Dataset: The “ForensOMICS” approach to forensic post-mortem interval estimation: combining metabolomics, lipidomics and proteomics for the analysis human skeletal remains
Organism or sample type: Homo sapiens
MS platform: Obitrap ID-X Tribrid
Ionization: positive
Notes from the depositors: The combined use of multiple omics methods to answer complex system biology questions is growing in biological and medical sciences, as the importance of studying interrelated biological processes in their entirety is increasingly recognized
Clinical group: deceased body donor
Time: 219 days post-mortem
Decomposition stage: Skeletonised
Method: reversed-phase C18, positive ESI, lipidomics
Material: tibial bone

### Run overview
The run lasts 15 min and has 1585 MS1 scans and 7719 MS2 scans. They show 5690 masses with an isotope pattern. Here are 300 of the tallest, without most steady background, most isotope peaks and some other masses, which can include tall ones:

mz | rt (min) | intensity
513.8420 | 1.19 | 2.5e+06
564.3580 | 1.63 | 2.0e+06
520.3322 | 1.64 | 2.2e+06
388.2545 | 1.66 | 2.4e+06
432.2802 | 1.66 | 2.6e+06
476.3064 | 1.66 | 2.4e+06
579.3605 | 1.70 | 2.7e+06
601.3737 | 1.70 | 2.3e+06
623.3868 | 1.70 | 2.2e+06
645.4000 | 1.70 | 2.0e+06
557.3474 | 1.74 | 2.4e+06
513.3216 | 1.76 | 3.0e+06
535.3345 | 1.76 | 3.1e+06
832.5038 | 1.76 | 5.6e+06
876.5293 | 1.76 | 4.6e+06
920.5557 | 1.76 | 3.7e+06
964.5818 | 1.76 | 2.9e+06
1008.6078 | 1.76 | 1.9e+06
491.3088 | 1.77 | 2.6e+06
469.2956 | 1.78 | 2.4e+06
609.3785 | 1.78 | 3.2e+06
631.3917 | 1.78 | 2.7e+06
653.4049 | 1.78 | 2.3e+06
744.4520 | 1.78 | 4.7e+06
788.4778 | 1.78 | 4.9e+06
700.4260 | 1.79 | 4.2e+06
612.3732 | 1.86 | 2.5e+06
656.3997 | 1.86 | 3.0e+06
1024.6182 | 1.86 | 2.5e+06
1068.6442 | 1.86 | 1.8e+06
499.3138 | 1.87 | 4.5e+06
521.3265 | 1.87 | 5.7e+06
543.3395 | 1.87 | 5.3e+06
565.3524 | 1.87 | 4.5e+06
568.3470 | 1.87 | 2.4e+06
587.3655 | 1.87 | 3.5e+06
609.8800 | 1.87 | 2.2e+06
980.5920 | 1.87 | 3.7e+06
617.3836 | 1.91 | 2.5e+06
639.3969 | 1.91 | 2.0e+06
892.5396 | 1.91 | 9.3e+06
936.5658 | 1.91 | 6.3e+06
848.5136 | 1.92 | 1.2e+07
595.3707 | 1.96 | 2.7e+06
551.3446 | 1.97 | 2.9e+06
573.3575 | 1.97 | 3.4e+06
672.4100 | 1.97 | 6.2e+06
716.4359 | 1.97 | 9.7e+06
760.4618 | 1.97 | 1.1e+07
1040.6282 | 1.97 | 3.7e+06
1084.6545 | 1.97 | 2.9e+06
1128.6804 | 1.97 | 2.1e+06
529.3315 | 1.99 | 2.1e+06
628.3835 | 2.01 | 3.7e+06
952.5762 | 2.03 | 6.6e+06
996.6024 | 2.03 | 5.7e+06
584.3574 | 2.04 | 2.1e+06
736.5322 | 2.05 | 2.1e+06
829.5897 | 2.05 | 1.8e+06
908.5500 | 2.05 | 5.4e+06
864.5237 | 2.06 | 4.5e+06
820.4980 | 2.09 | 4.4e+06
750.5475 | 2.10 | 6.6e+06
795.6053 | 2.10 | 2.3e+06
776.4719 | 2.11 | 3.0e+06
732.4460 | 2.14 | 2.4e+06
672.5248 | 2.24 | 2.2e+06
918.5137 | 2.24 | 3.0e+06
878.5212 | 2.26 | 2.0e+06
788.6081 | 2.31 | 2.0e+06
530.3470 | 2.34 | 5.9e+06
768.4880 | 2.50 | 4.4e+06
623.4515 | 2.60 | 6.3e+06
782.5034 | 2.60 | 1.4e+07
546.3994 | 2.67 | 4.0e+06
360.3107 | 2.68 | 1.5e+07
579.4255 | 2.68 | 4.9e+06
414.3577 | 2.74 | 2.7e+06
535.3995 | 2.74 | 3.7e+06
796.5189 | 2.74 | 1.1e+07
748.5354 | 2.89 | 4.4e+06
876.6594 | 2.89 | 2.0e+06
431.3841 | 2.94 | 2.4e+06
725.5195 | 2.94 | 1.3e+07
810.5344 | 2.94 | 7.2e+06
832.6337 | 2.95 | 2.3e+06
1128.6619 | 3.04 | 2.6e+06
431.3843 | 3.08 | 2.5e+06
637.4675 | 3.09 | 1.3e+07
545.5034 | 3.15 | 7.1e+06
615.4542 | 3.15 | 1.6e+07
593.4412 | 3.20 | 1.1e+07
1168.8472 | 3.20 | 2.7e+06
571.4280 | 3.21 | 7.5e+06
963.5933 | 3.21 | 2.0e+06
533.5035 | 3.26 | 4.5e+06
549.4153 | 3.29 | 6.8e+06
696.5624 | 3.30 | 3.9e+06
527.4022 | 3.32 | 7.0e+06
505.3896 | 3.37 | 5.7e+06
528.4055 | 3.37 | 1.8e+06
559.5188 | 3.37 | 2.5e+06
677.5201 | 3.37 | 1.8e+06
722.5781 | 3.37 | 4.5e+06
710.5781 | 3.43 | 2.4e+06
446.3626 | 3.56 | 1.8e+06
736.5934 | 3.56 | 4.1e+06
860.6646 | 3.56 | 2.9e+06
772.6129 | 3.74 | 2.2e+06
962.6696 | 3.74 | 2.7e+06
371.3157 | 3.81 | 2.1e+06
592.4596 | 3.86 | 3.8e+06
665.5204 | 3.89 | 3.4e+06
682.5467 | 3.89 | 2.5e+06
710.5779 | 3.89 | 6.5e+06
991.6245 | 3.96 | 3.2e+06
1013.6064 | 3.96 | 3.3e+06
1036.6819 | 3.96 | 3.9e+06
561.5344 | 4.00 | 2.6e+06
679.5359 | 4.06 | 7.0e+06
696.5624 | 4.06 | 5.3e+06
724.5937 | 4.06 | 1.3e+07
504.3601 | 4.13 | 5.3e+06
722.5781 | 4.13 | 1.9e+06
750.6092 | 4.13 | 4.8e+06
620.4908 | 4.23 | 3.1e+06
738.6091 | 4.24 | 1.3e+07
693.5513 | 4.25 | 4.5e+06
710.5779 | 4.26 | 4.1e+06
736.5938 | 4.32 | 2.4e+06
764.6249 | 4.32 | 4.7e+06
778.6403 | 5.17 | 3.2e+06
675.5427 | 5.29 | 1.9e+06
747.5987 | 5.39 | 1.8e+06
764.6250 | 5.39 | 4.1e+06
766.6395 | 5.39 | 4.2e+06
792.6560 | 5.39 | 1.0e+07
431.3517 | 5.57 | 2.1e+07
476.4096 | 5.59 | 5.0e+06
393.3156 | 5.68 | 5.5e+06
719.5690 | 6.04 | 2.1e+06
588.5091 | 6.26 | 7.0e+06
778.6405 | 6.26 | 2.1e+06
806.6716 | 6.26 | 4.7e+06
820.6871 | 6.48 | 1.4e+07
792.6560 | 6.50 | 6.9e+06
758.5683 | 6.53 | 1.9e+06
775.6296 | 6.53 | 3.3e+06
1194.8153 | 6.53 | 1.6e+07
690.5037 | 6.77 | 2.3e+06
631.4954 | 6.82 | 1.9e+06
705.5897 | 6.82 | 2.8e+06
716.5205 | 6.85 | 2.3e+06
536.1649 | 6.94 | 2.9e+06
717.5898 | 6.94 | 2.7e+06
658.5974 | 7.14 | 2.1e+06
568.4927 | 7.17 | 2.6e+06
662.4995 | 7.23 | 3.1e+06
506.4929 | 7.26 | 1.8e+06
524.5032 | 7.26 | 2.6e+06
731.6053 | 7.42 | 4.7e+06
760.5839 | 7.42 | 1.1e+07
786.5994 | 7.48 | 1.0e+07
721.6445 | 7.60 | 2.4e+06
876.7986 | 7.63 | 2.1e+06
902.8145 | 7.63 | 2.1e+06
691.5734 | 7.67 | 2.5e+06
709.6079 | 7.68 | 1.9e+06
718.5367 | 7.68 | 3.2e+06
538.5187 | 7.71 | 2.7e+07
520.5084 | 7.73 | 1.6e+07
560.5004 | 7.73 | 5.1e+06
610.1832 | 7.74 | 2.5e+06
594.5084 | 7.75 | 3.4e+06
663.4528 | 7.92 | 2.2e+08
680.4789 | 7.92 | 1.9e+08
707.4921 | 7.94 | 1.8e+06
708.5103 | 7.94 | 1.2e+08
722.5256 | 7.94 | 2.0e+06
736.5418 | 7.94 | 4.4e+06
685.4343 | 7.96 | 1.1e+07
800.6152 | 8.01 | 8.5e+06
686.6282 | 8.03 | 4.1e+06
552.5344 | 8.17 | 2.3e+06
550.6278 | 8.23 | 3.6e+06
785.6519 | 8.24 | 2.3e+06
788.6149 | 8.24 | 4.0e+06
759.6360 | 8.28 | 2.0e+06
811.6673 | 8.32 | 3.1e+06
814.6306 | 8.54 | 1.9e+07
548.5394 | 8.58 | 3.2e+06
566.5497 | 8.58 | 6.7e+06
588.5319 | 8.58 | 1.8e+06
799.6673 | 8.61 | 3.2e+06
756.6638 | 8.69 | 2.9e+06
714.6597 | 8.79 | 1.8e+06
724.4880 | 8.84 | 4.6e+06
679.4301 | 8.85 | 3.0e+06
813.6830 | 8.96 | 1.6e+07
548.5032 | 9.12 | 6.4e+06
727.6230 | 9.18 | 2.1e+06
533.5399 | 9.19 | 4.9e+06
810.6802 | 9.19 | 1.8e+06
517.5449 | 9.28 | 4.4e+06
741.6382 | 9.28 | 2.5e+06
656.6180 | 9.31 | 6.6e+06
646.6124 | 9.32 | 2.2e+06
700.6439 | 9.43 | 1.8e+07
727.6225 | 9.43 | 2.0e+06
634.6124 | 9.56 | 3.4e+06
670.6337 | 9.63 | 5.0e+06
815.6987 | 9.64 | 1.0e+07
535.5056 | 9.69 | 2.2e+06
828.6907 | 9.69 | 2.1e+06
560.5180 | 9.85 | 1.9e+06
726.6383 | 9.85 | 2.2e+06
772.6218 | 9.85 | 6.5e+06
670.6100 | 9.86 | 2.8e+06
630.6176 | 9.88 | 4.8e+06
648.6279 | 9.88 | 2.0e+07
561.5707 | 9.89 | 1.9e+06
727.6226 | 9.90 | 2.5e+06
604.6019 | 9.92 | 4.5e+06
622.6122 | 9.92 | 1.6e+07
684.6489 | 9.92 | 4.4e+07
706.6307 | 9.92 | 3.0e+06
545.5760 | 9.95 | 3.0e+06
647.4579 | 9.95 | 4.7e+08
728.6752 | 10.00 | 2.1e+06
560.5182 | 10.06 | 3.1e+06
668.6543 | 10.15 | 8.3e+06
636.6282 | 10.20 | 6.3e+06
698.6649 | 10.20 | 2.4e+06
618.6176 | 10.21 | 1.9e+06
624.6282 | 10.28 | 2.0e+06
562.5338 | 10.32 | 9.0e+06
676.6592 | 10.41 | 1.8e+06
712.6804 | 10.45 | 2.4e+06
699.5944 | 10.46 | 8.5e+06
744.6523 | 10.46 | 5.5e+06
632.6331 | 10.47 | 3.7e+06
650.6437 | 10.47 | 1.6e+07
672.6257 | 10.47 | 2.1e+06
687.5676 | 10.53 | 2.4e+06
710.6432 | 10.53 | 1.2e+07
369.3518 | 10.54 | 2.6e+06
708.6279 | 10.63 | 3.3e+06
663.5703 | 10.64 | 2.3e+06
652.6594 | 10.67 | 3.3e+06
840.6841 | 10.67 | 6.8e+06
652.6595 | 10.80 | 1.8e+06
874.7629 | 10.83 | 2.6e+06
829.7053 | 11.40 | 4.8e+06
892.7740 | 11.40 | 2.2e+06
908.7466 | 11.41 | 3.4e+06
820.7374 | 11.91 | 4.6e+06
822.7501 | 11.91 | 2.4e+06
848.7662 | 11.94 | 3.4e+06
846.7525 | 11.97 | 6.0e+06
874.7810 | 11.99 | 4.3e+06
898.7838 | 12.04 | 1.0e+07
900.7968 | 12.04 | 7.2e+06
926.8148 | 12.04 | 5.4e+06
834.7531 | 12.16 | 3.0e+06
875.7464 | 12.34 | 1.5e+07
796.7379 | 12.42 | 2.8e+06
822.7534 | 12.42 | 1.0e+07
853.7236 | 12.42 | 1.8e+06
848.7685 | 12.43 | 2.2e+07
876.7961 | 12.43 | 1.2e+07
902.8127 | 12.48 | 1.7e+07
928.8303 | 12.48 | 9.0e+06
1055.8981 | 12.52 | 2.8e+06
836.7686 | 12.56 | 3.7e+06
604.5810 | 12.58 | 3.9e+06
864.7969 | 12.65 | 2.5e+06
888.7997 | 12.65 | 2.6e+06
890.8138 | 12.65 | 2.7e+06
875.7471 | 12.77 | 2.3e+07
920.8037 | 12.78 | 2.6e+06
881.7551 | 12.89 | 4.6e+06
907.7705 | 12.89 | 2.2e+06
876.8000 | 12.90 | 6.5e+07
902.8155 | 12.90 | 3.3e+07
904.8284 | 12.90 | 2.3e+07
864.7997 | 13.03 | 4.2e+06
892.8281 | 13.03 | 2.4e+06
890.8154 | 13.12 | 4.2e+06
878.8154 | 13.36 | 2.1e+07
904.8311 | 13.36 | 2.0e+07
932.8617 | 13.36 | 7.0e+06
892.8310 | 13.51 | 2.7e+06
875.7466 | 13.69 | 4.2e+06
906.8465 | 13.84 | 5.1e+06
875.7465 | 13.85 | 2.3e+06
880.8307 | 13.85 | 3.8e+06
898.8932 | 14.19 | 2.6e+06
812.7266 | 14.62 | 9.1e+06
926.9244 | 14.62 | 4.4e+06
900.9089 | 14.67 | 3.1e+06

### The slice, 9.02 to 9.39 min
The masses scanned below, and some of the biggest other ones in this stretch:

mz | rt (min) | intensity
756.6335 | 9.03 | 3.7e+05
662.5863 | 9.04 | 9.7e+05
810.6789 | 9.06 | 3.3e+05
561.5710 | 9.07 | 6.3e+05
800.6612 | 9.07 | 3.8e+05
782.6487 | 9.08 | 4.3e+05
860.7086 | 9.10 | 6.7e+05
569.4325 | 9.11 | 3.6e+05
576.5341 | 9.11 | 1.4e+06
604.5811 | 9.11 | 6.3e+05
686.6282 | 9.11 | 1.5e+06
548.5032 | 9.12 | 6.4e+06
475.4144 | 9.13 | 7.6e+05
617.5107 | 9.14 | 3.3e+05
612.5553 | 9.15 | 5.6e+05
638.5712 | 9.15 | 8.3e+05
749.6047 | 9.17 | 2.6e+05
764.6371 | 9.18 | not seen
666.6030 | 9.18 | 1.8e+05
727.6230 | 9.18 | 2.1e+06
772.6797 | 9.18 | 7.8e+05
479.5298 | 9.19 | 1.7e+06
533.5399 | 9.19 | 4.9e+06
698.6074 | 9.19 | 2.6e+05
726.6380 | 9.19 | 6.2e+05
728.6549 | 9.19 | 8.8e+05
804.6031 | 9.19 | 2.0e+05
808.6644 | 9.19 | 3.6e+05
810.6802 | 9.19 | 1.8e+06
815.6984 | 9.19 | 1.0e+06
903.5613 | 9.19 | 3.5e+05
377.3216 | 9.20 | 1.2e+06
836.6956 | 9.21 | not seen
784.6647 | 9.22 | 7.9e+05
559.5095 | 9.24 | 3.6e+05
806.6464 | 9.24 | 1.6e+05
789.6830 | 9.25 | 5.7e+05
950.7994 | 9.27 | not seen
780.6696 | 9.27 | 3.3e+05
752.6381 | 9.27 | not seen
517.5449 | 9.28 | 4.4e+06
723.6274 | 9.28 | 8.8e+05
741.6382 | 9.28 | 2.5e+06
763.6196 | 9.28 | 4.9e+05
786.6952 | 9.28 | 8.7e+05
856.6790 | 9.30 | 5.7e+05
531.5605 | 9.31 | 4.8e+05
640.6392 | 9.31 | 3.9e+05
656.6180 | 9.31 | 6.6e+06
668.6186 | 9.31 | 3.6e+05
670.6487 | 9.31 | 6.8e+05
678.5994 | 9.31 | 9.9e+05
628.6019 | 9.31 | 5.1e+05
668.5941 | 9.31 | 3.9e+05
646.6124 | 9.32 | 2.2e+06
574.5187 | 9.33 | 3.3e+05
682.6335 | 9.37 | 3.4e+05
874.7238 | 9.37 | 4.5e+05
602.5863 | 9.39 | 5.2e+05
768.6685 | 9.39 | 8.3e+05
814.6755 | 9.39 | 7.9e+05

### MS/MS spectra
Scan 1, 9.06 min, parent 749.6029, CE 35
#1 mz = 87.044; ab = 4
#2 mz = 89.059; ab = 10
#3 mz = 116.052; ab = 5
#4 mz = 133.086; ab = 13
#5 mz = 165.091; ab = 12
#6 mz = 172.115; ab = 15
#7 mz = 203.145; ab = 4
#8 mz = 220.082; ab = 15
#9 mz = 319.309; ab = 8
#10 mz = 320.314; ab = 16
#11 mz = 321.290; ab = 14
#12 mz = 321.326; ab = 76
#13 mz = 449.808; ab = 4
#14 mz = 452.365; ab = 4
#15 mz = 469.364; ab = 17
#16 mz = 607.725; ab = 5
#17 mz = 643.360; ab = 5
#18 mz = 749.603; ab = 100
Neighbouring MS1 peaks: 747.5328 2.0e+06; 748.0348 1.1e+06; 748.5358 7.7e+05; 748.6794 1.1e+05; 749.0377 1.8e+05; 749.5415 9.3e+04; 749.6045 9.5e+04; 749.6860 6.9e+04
Tentative composition C47H82NaO5+. This ion alone may not settle the call. The spectrum may be mixed.

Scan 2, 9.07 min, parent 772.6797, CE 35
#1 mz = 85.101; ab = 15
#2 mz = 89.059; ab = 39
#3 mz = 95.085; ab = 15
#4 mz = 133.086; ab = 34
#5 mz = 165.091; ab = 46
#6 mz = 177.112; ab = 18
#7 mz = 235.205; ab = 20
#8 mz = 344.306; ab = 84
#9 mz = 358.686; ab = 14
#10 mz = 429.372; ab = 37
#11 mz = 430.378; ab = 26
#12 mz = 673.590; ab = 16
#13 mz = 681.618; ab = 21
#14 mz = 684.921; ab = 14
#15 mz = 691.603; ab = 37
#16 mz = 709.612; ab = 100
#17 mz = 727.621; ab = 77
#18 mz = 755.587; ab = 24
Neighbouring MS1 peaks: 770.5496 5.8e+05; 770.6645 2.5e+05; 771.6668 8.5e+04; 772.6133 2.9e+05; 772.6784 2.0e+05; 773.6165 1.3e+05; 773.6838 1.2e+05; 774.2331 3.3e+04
Likely formula C49H86O5 ([M+NH4]+, ion C49H90NO5+). Confidence 0.73. The spectrum may be mixed.
Assigned peaks:
  85.101 = C6H13+
  95.085 = C7H11+
  165.091 = C10H13O2+
  235.205 = C16H27O+
  344.306 = C24H40O+•
  429.372 = C29H49O2+
  430.378 = C29H50O2+•
  673.590 = C47H77O2+
  681.618 = C46H81O3+ loss of C3H9NO2
  709.612 = C47H81O4+
  727.621 = C47H83O5+ loss of C2H7N

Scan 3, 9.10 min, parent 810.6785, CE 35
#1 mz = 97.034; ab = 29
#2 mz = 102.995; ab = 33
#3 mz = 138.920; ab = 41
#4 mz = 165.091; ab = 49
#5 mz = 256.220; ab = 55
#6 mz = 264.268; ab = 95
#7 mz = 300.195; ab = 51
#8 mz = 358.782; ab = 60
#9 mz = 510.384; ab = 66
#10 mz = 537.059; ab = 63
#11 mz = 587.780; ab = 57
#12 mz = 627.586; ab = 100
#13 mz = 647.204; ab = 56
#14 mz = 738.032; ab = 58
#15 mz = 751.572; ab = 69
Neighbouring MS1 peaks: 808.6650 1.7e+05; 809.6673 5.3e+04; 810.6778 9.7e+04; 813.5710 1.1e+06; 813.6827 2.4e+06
Lipid: HexCer 18:1;O2/24:1 (C48H91NO8, [M+H]+).
Assigned peaks:
  165.091 = C10H13O2+
  264.268 = C18H34N+
  300.195 = C19H26NO2+

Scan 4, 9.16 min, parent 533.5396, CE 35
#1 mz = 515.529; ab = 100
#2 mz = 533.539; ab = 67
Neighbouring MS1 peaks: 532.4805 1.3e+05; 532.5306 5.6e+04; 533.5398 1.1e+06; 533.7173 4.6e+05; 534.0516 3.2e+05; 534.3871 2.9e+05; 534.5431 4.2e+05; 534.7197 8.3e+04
Composition C35H69N2O+; not identified further. Confidence 0.99. Likely class: Fatty Acyls.
Assigned peaks:
  515.529 = C35H67N2+ loss of H2O
  533.539 = precursor

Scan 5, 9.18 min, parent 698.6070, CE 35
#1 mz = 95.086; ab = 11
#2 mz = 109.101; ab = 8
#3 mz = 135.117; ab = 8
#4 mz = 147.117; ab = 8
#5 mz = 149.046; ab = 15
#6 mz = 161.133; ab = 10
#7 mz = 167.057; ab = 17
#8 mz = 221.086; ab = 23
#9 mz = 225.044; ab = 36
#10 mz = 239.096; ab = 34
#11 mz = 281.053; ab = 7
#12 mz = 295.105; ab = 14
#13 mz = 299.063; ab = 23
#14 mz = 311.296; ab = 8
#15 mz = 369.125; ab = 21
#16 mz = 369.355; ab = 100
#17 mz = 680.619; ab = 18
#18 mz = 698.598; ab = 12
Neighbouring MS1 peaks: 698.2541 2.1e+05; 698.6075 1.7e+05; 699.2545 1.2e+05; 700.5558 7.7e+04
Composition C45H80NO4+; not identified further. A better scan would help confirm this. The spectrum may be mixed.

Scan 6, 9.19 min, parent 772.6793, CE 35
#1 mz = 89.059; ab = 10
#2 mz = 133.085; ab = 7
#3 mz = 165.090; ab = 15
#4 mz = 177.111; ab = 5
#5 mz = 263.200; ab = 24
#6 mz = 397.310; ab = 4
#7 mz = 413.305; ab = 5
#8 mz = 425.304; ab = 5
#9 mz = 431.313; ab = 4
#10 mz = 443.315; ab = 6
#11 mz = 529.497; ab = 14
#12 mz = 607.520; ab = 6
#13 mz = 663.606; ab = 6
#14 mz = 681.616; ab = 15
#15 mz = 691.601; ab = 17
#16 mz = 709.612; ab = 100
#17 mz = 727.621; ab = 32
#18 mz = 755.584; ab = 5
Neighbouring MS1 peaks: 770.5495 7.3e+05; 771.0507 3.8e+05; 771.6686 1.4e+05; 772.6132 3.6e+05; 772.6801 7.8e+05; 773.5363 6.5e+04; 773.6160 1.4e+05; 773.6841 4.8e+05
Likely formula C49H86O5 ([M+NH4]+, ion C49H90NO5+). Confidence 0.77.
Assigned peaks:
  165.090 = C10H13O2+
  263.200 = C17H27O2+
  397.310 = C27H41O2+
  413.305 = C27H41O3+
  529.497 = C36H65O2+
  663.606 = C46H79O2+
  681.616 = C46H81O3+ loss of C3H9NO2
  691.601 = C47H79O3+
  709.612 = C47H81O4+
  727.621 = C47H83O5+ loss of C2H7N

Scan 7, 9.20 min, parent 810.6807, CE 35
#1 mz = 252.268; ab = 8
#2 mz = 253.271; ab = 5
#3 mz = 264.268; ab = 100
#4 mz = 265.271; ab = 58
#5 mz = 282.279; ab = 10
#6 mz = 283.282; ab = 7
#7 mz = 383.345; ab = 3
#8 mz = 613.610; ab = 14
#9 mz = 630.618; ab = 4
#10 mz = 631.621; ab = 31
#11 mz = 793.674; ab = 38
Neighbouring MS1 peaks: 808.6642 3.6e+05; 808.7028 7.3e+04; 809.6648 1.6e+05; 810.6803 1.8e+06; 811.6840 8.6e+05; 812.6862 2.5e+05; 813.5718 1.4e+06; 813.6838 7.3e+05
The fragments point to hexosylceramide: HexCer 18:1;O2/24:1, C48H91NO8, [M+H]+.
Assigned peaks:
  252.268 = C17H34N+
  264.268 = C18H34N+
  282.279 = C18H36NO+
  613.610 = C39H81O4+
  793.674 = C48H91NO7+•

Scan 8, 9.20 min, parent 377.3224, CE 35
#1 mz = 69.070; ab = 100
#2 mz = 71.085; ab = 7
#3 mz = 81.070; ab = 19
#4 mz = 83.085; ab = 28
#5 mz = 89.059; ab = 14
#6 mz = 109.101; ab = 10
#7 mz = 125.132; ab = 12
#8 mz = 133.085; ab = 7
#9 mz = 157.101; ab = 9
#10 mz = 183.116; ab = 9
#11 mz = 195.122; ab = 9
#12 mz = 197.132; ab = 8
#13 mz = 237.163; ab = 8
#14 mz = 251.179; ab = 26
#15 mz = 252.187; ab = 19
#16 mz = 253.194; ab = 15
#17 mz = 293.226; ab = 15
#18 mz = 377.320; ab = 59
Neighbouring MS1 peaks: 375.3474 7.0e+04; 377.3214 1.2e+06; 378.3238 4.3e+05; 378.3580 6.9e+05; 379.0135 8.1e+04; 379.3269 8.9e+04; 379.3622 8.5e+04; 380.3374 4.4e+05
By mass alone: 157.101 C12H13+, 125.132 C9H17+, 109.101 C8H13+, 89.059 C4H9O2+, 83.085 C6H11+, 81.070 C6H9+, 71.085 C5H11+, 69.070 C5H9+.

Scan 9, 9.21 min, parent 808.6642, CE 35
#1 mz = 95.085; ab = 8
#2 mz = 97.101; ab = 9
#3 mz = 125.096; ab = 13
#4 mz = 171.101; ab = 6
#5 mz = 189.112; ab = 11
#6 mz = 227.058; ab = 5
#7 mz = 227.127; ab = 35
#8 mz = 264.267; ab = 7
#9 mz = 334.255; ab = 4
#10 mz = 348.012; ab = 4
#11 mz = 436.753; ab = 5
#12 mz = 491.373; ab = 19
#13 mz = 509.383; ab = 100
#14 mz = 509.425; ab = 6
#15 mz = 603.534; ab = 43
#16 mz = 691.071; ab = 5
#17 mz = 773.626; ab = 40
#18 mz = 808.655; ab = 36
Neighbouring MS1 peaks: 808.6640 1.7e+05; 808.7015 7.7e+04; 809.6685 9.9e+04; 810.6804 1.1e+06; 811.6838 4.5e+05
Tentative composition C48H90NO8+.
Assigned peaks:
  95.085 = C7H11+
  97.101 = C7H13+
  125.096 = C8H13O+
  171.101 = C9H15O3+
  189.112 = C9H17O4+
  227.127 = C12H19O4+
  264.267 = C18H34N+
  491.373 = C30H51O5+
  509.383 = C30H53O6+
  603.534 = C39H71O4+
  773.626 = C48H85O7+ loss of H2O + NH3
  808.655 = precursor

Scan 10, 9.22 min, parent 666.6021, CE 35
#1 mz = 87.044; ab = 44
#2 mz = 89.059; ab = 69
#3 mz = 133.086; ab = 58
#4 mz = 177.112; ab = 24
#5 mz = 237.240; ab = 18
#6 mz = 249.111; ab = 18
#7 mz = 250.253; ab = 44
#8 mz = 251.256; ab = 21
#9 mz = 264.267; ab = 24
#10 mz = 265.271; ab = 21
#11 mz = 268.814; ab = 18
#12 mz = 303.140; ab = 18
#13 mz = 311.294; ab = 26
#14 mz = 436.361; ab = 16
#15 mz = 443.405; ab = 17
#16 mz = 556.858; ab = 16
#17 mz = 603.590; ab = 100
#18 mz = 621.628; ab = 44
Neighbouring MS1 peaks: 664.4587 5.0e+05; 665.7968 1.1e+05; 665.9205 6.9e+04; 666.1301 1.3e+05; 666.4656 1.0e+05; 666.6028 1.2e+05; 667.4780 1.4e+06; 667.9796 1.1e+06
Tentative composition C41H80NO5+. The spectrum may be mixed.

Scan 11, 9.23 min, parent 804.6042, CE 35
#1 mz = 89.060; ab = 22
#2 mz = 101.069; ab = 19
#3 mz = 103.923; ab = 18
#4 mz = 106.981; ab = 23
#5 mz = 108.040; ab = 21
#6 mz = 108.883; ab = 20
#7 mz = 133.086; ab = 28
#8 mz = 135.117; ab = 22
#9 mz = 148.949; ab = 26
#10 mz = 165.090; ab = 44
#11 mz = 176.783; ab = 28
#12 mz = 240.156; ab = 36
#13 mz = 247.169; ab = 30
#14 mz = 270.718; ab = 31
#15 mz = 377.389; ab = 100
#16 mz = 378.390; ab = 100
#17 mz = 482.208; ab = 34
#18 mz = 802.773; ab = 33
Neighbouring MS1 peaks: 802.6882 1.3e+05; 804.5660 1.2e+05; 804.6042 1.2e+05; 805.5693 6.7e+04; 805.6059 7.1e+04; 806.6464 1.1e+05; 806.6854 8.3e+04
By mass alone: 89.060 C4H9O2+. The spectrum may be mixed.

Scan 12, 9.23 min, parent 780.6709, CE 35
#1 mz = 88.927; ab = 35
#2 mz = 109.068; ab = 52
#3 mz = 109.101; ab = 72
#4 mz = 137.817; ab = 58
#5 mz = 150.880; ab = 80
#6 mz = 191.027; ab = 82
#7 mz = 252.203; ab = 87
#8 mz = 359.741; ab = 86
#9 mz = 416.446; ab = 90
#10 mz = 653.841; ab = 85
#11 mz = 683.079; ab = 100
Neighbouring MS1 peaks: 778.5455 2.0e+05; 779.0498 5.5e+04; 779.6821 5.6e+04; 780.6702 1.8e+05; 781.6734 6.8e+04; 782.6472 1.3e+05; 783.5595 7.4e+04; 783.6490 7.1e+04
Composition C47H90NO7+; not identified further. A better scan would help confirm this. Some main peaks are unassigned, so the spectrum may be mixed.

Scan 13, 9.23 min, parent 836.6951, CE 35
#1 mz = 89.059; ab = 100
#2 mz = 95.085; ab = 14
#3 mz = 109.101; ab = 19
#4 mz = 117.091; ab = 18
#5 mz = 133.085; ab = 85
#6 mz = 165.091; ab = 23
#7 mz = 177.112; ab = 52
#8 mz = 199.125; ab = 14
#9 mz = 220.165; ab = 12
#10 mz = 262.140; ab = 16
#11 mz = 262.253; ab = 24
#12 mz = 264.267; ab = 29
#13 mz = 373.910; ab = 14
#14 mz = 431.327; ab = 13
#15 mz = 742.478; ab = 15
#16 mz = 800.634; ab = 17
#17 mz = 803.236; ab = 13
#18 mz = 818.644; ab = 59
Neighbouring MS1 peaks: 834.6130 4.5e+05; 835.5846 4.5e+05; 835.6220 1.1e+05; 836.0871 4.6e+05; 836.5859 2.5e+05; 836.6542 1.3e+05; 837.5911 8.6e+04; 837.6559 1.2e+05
Tentative composition C50H94NO8+. Confidence 0.90. Likely class: Glycerolipids. A better scan would help confirm this.
Assigned peaks:
  95.085 = C7H11+
  109.101 = C8H13+
  117.091 = C6H13O2+
  165.091 = C10H13O2+
  262.253 = C18H32N+
  264.267 = C18H34N+

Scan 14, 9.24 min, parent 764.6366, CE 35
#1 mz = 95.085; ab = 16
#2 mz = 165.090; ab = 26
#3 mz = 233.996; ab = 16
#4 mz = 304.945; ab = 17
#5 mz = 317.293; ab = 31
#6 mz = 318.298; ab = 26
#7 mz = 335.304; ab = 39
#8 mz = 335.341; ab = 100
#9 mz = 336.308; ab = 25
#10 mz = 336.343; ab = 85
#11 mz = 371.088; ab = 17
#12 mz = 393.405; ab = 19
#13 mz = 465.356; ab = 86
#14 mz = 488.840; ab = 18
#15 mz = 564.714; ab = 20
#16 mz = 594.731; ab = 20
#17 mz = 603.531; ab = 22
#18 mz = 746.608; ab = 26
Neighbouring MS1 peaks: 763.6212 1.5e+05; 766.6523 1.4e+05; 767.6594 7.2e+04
Composition C46H86NO7+; not identified further. A better scan would help confirm this.

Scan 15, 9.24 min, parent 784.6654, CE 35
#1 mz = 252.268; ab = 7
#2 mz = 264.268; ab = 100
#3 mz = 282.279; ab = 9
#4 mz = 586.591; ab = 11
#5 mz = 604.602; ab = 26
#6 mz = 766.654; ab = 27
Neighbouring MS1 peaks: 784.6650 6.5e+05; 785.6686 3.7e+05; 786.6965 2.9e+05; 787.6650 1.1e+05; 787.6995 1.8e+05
Lipid: HexCer 18:1;O2/22:0 (C46H89NO8, [M+H]+).
Assigned peaks:
  252.268 = C17H34N+
  264.268 = C18H34N+
  282.279 = C18H36NO+
  586.591 = C40H76NO+
  604.602 = C40H78NO2+
  766.654 = C46H88NO7+ loss of H2O

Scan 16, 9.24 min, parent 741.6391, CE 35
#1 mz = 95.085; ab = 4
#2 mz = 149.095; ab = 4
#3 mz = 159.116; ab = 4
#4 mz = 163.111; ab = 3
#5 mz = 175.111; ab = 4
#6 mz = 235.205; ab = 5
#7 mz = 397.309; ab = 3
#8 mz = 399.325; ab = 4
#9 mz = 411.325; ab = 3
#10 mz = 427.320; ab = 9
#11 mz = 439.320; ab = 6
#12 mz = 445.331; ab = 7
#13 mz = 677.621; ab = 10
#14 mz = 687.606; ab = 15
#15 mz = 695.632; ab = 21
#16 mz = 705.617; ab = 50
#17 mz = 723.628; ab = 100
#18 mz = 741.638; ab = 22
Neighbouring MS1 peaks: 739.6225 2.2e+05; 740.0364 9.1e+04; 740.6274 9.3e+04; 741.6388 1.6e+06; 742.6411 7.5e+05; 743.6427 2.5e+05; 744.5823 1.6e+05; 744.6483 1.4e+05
Tentative composition C48H85O5+. Confidence 0.58.
Assigned peaks:
  95.085 = C7H11+
  149.095 = C10H13O+
  175.111 = C12H15O+
  235.205 = C16H27O+
  427.320 = C28H43O3+
  445.331 = C28H45O4+
  677.621 = C47H81O2+ loss of CH2O2 + H2O
  687.606 = C48H79O2+ loss of 3 H2O
  695.632 = C47H83O3+ loss of CH2O2
  705.617 = C48H81O3+ loss of 2 H2O
  723.628 = C48H83O4+ loss of H2O
  741.638 = precursor

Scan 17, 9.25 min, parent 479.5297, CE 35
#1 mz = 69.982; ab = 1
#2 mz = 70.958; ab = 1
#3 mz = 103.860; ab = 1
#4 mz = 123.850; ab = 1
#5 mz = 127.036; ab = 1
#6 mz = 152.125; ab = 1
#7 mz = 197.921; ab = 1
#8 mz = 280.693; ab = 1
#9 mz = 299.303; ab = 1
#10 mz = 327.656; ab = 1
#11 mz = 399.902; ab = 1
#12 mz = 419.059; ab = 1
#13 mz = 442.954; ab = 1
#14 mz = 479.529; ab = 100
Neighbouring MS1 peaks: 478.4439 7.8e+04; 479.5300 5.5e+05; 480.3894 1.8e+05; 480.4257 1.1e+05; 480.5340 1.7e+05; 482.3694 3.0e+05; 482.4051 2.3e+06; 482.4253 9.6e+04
Likely inorganic or metal-containing ion. Confidence 0.65.

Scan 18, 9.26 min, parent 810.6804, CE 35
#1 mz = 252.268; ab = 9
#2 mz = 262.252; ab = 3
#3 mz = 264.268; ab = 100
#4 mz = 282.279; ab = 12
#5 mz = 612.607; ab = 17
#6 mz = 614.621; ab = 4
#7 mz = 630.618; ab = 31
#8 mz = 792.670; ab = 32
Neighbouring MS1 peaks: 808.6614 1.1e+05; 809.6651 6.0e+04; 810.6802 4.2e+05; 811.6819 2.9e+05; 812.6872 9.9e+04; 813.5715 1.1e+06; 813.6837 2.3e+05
The fragments point to hexosylceramide: HexCer 18:1;O2/24:1, C48H91NO8, [M+H]+.
Assigned peaks:
  252.268 = C17H34N+
  264.268 = C18H34N+
  282.279 = C18H36NO+
  612.607 = C42H78NO+
  630.618 = C42H80NO2+
  792.670 = C48H90NO7+ loss of H2O

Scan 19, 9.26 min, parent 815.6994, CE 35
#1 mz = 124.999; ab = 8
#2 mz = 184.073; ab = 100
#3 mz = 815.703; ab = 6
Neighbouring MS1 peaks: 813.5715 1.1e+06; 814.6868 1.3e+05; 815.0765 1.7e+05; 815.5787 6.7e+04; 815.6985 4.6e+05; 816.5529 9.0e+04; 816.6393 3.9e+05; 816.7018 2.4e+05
Fragments are those of a sphingomyelin. Mass fits SM 42:1;O2, C47H95N2O6P, as [M+H]+.
Assigned peaks:
  124.999 = C2H6O4P+
  184.073 = C5H15NO4P+
  815.703 = precursor

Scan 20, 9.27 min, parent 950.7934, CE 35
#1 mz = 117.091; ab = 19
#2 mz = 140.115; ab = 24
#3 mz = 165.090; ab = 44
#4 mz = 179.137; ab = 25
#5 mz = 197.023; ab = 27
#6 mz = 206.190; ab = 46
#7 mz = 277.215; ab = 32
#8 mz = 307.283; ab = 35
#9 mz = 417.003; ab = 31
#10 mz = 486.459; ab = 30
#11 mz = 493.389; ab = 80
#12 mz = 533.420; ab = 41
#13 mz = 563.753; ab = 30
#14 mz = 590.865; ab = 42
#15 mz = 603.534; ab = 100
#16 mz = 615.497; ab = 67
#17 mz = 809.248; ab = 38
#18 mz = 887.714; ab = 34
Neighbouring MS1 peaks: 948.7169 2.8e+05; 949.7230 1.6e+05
Tentative composition C57H109NO7P+. A better scan would help confirm this.

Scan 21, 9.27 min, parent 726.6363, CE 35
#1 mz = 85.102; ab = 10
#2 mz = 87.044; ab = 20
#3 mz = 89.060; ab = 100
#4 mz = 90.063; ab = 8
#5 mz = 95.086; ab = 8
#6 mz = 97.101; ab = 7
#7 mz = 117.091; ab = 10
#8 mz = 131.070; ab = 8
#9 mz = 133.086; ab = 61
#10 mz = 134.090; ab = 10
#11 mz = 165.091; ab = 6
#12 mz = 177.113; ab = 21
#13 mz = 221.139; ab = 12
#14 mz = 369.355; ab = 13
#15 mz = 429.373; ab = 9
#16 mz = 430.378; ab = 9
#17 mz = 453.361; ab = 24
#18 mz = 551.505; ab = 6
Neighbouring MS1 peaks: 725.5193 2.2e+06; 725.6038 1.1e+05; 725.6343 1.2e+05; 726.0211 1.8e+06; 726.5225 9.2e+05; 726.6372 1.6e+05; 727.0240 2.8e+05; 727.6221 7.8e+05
By mass alone: 97.101 C7H13+, 95.086 C7H11+, 87.044 C4H7O2+. The spectrum may be mixed.

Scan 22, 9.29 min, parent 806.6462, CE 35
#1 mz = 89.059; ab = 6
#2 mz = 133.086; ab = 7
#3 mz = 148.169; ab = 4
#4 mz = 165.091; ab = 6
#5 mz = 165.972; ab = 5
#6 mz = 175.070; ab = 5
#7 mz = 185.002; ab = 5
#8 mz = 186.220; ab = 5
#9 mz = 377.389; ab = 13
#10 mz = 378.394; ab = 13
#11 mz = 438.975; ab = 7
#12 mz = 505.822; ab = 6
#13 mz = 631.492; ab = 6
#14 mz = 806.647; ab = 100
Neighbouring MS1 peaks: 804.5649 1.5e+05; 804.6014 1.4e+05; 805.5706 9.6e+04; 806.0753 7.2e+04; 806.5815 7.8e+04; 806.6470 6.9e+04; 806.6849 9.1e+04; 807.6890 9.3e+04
Appears at about the same time as scan 15, and together they fit one molecule, C46H89NO8, as [M+H]+ there and [M+Na]+ here. That would make the ion C46H89NNaO8+.

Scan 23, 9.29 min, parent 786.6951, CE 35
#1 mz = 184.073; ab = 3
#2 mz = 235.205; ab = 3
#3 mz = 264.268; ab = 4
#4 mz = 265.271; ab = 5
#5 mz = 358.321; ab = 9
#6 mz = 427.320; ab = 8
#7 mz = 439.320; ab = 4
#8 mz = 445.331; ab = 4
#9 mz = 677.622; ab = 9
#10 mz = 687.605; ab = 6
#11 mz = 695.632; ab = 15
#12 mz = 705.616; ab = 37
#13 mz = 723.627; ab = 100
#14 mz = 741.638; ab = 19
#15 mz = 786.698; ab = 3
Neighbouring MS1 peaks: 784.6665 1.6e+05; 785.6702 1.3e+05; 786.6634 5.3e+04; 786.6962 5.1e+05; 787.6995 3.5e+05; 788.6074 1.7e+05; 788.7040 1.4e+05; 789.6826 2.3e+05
Likely formula C50H88O5 ([M+NH4]+, ion C50H92NO5+). Confidence 0.71.
Assigned peaks:
  427.320 = C28H43O3+
  677.622 = C47H81O2+
  687.605 = C48H79O2+
  695.632 = C47H83O3+ loss of C3H9NO2
  705.616 = C48H81O3+
  723.627 = C48H83O4+
  741.638 = C48H85O5+ loss of C2H7N
  786.698 = precursor

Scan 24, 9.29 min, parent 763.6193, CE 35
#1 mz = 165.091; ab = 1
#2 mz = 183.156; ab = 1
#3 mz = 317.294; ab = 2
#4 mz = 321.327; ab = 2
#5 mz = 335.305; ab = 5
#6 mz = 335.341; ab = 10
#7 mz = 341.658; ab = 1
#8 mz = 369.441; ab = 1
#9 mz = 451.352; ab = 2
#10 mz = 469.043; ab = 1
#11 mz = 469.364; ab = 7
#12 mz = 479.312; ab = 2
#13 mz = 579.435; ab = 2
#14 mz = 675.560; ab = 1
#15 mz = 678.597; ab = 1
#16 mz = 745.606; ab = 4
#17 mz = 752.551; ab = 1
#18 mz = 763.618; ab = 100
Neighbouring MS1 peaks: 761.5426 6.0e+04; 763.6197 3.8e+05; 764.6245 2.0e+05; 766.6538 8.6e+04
Appears at about the same time as scan 16, and the two masses fit one molecule, C48H84O5, as [M+H]+ there and [M+Na]+ here. From this scan alone: Neutral losses: H2O to 745.606. By mass alone: 165.091 C10H13O2+.

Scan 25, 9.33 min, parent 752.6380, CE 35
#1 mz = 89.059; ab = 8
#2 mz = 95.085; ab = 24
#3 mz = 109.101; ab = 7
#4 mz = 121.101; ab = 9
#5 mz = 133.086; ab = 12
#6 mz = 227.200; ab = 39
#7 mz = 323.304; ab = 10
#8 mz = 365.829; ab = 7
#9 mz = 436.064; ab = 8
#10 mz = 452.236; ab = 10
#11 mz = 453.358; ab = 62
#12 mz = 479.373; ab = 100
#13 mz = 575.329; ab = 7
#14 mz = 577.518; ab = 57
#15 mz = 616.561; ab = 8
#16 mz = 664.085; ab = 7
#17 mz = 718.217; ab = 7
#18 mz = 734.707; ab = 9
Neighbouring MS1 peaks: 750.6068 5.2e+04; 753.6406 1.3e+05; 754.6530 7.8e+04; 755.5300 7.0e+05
Tentative composition C45H86NO7+.
Assigned peaks:
  95.085 = C7H11+
  109.101 = C8H13+
  121.101 = C9H13+
  227.200 = C14H27O2+
  453.358 = C27H49O5+
  479.373 = C29H51O5+
  577.518 = C37H69O4+

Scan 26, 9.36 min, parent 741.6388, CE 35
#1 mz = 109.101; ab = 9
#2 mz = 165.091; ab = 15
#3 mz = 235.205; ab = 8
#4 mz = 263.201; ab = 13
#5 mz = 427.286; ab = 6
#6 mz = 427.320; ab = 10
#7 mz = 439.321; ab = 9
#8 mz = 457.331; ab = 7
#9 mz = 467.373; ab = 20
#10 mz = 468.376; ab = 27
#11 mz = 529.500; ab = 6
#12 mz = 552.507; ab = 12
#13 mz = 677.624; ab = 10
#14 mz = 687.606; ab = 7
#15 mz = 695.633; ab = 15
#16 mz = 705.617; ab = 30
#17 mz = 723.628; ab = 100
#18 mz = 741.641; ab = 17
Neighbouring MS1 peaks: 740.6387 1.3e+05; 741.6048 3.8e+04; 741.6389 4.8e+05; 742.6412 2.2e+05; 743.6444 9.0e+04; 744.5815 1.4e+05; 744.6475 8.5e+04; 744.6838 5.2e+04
The ion is best explained as C48H85O5+.
Assigned peaks:
  109.101 = C8H13+
  165.091 = C10H13O2+
  235.205 = C16H27O+
  263.201 = C17H27O2+
  427.320 = C28H43O3+
  457.331 = C29H45O4+
  467.373 = C28H51O5+
  687.606 = C48H79O2+ loss of 3 H2O
  695.633 = C47H83O3+ loss of CH2O2
  705.617 = C48H81O3+ loss of 2 H2O
  723.628 = C48H83O4+ loss of H2O
  741.641 = precursor

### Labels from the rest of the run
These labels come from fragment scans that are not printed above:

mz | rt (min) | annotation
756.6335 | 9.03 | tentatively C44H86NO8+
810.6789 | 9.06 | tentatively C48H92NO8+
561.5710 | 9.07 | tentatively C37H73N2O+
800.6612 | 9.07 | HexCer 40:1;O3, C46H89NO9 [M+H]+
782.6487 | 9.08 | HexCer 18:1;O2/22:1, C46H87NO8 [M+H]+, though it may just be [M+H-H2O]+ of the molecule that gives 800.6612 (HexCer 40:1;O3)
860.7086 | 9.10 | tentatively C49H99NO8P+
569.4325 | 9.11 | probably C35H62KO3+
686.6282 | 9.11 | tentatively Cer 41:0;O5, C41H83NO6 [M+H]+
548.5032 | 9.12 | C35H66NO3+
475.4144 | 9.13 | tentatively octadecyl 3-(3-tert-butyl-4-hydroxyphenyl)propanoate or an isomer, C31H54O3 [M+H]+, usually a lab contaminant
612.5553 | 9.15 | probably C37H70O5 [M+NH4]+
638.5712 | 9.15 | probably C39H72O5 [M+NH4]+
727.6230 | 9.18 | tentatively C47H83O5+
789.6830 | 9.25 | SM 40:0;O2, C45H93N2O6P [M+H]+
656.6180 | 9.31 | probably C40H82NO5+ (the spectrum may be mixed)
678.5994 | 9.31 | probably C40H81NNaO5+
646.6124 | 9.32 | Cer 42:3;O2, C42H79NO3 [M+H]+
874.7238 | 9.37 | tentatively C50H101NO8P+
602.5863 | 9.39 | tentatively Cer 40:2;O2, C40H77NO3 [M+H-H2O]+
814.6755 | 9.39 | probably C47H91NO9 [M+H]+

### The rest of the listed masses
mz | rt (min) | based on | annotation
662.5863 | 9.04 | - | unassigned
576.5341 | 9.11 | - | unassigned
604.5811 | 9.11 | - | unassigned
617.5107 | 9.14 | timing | probably [M+Na]+ of the molecule that gives 612.5553 (C37H70O5)
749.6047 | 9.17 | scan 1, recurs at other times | tentatively C47H82NaO5+ (the spectrum may be mixed) (perhaps background, or a peak's tail)
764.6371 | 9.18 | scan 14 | probably C46H86NO7+ (not in the survey scan, so doubtful)
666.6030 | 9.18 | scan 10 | tentatively C41H80NO5+ (the spectrum may be mixed)
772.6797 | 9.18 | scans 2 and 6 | probably C49H86O5 [M+NH4]+ (the spectrum may be mixed)
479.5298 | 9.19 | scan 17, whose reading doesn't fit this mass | unassigned
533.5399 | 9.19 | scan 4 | C35H69N2O+
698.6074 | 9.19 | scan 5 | probably C45H80NO4+ (the spectrum may be mixed)
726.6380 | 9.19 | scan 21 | unassigned
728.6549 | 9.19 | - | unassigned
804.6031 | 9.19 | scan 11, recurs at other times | unassigned (perhaps background, or a peak's tail)
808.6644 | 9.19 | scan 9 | tentatively C48H90NO8+
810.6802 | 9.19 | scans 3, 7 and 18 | HexCer 18:1;O2/24:1, C48H91NO8 [M+H]+
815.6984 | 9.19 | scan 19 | SM 42:1;O2, C47H95N2O6P [M+H]+
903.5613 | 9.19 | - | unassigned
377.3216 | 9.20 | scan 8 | unassigned
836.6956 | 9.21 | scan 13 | tentatively C50H94NO8+ (not in the survey scan, so doubtful)
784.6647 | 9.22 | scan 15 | HexCer 18:1;O2/22:0, C46H89NO8 [M+H]+
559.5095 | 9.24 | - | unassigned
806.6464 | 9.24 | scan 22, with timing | probably [M+Na]+ of the molecule that gives 784.6647 (HexCer 18:1;O2/22:0)
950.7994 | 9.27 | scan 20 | tentatively C57H109NO7P+ (not in the survey scan, so doubtful)
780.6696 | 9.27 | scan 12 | probably C47H90NO7+ (the spectrum may be mixed)
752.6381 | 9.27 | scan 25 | tentatively C45H86NO7+ (not in the survey scan, so doubtful)
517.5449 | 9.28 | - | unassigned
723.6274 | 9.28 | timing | probably an in-source fragment of the molecule that gives 786.6952 (C50H88O5)
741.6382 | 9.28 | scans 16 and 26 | tentatively C48H85O5+, which with 763.6196 fits [M+H]+ of C48H84O5
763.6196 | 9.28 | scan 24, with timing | probably [M+Na]+ of the molecule that gives 741.6382 (tentatively C48H84O5)
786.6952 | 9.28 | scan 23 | probably C50H88O5 [M+NH4]+
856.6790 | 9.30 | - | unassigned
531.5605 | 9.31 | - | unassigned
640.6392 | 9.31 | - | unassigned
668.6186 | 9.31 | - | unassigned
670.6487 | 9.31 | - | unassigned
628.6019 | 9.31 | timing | probably [M+H-H2O]+ of the molecule that gives 646.6124 (Cer 42:3;O2)
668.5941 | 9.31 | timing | probably [M+Na]+ of the molecule that gives 646.6124 (Cer 42:3;O2)
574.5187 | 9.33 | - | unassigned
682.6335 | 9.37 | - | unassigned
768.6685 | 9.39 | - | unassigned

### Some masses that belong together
- At 9.15 min, 2 masses probably come from one molecule, C37H70O5: 612.5553 [M+NH4]+ and 617.5107 [M+Na]+.
- At 9.22 min, 2 masses probably come from one molecule, HexCer 18:1;O2/22:0 (C46H89NO8): 784.6647 [M+H]+ and 806.6464 [M+Na]+.
- At 9.28 min, 2 masses probably come from one molecule, C50H88O5: 786.6952 [M+NH4]+ and 723.6274 fragment.
- At 9.28 min, 2 masses probably come from one molecule, C48H84O5: 741.6382 [M+H]+ and 763.6196 [M+Na]+.
- At 9.32 min, 3 masses probably come from one molecule, Cer 42:3;O2 (C42H79NO3): 646.6124 [M+H]+, 668.5941 [M+Na]+ and 628.6019 [M+H-H2O]+.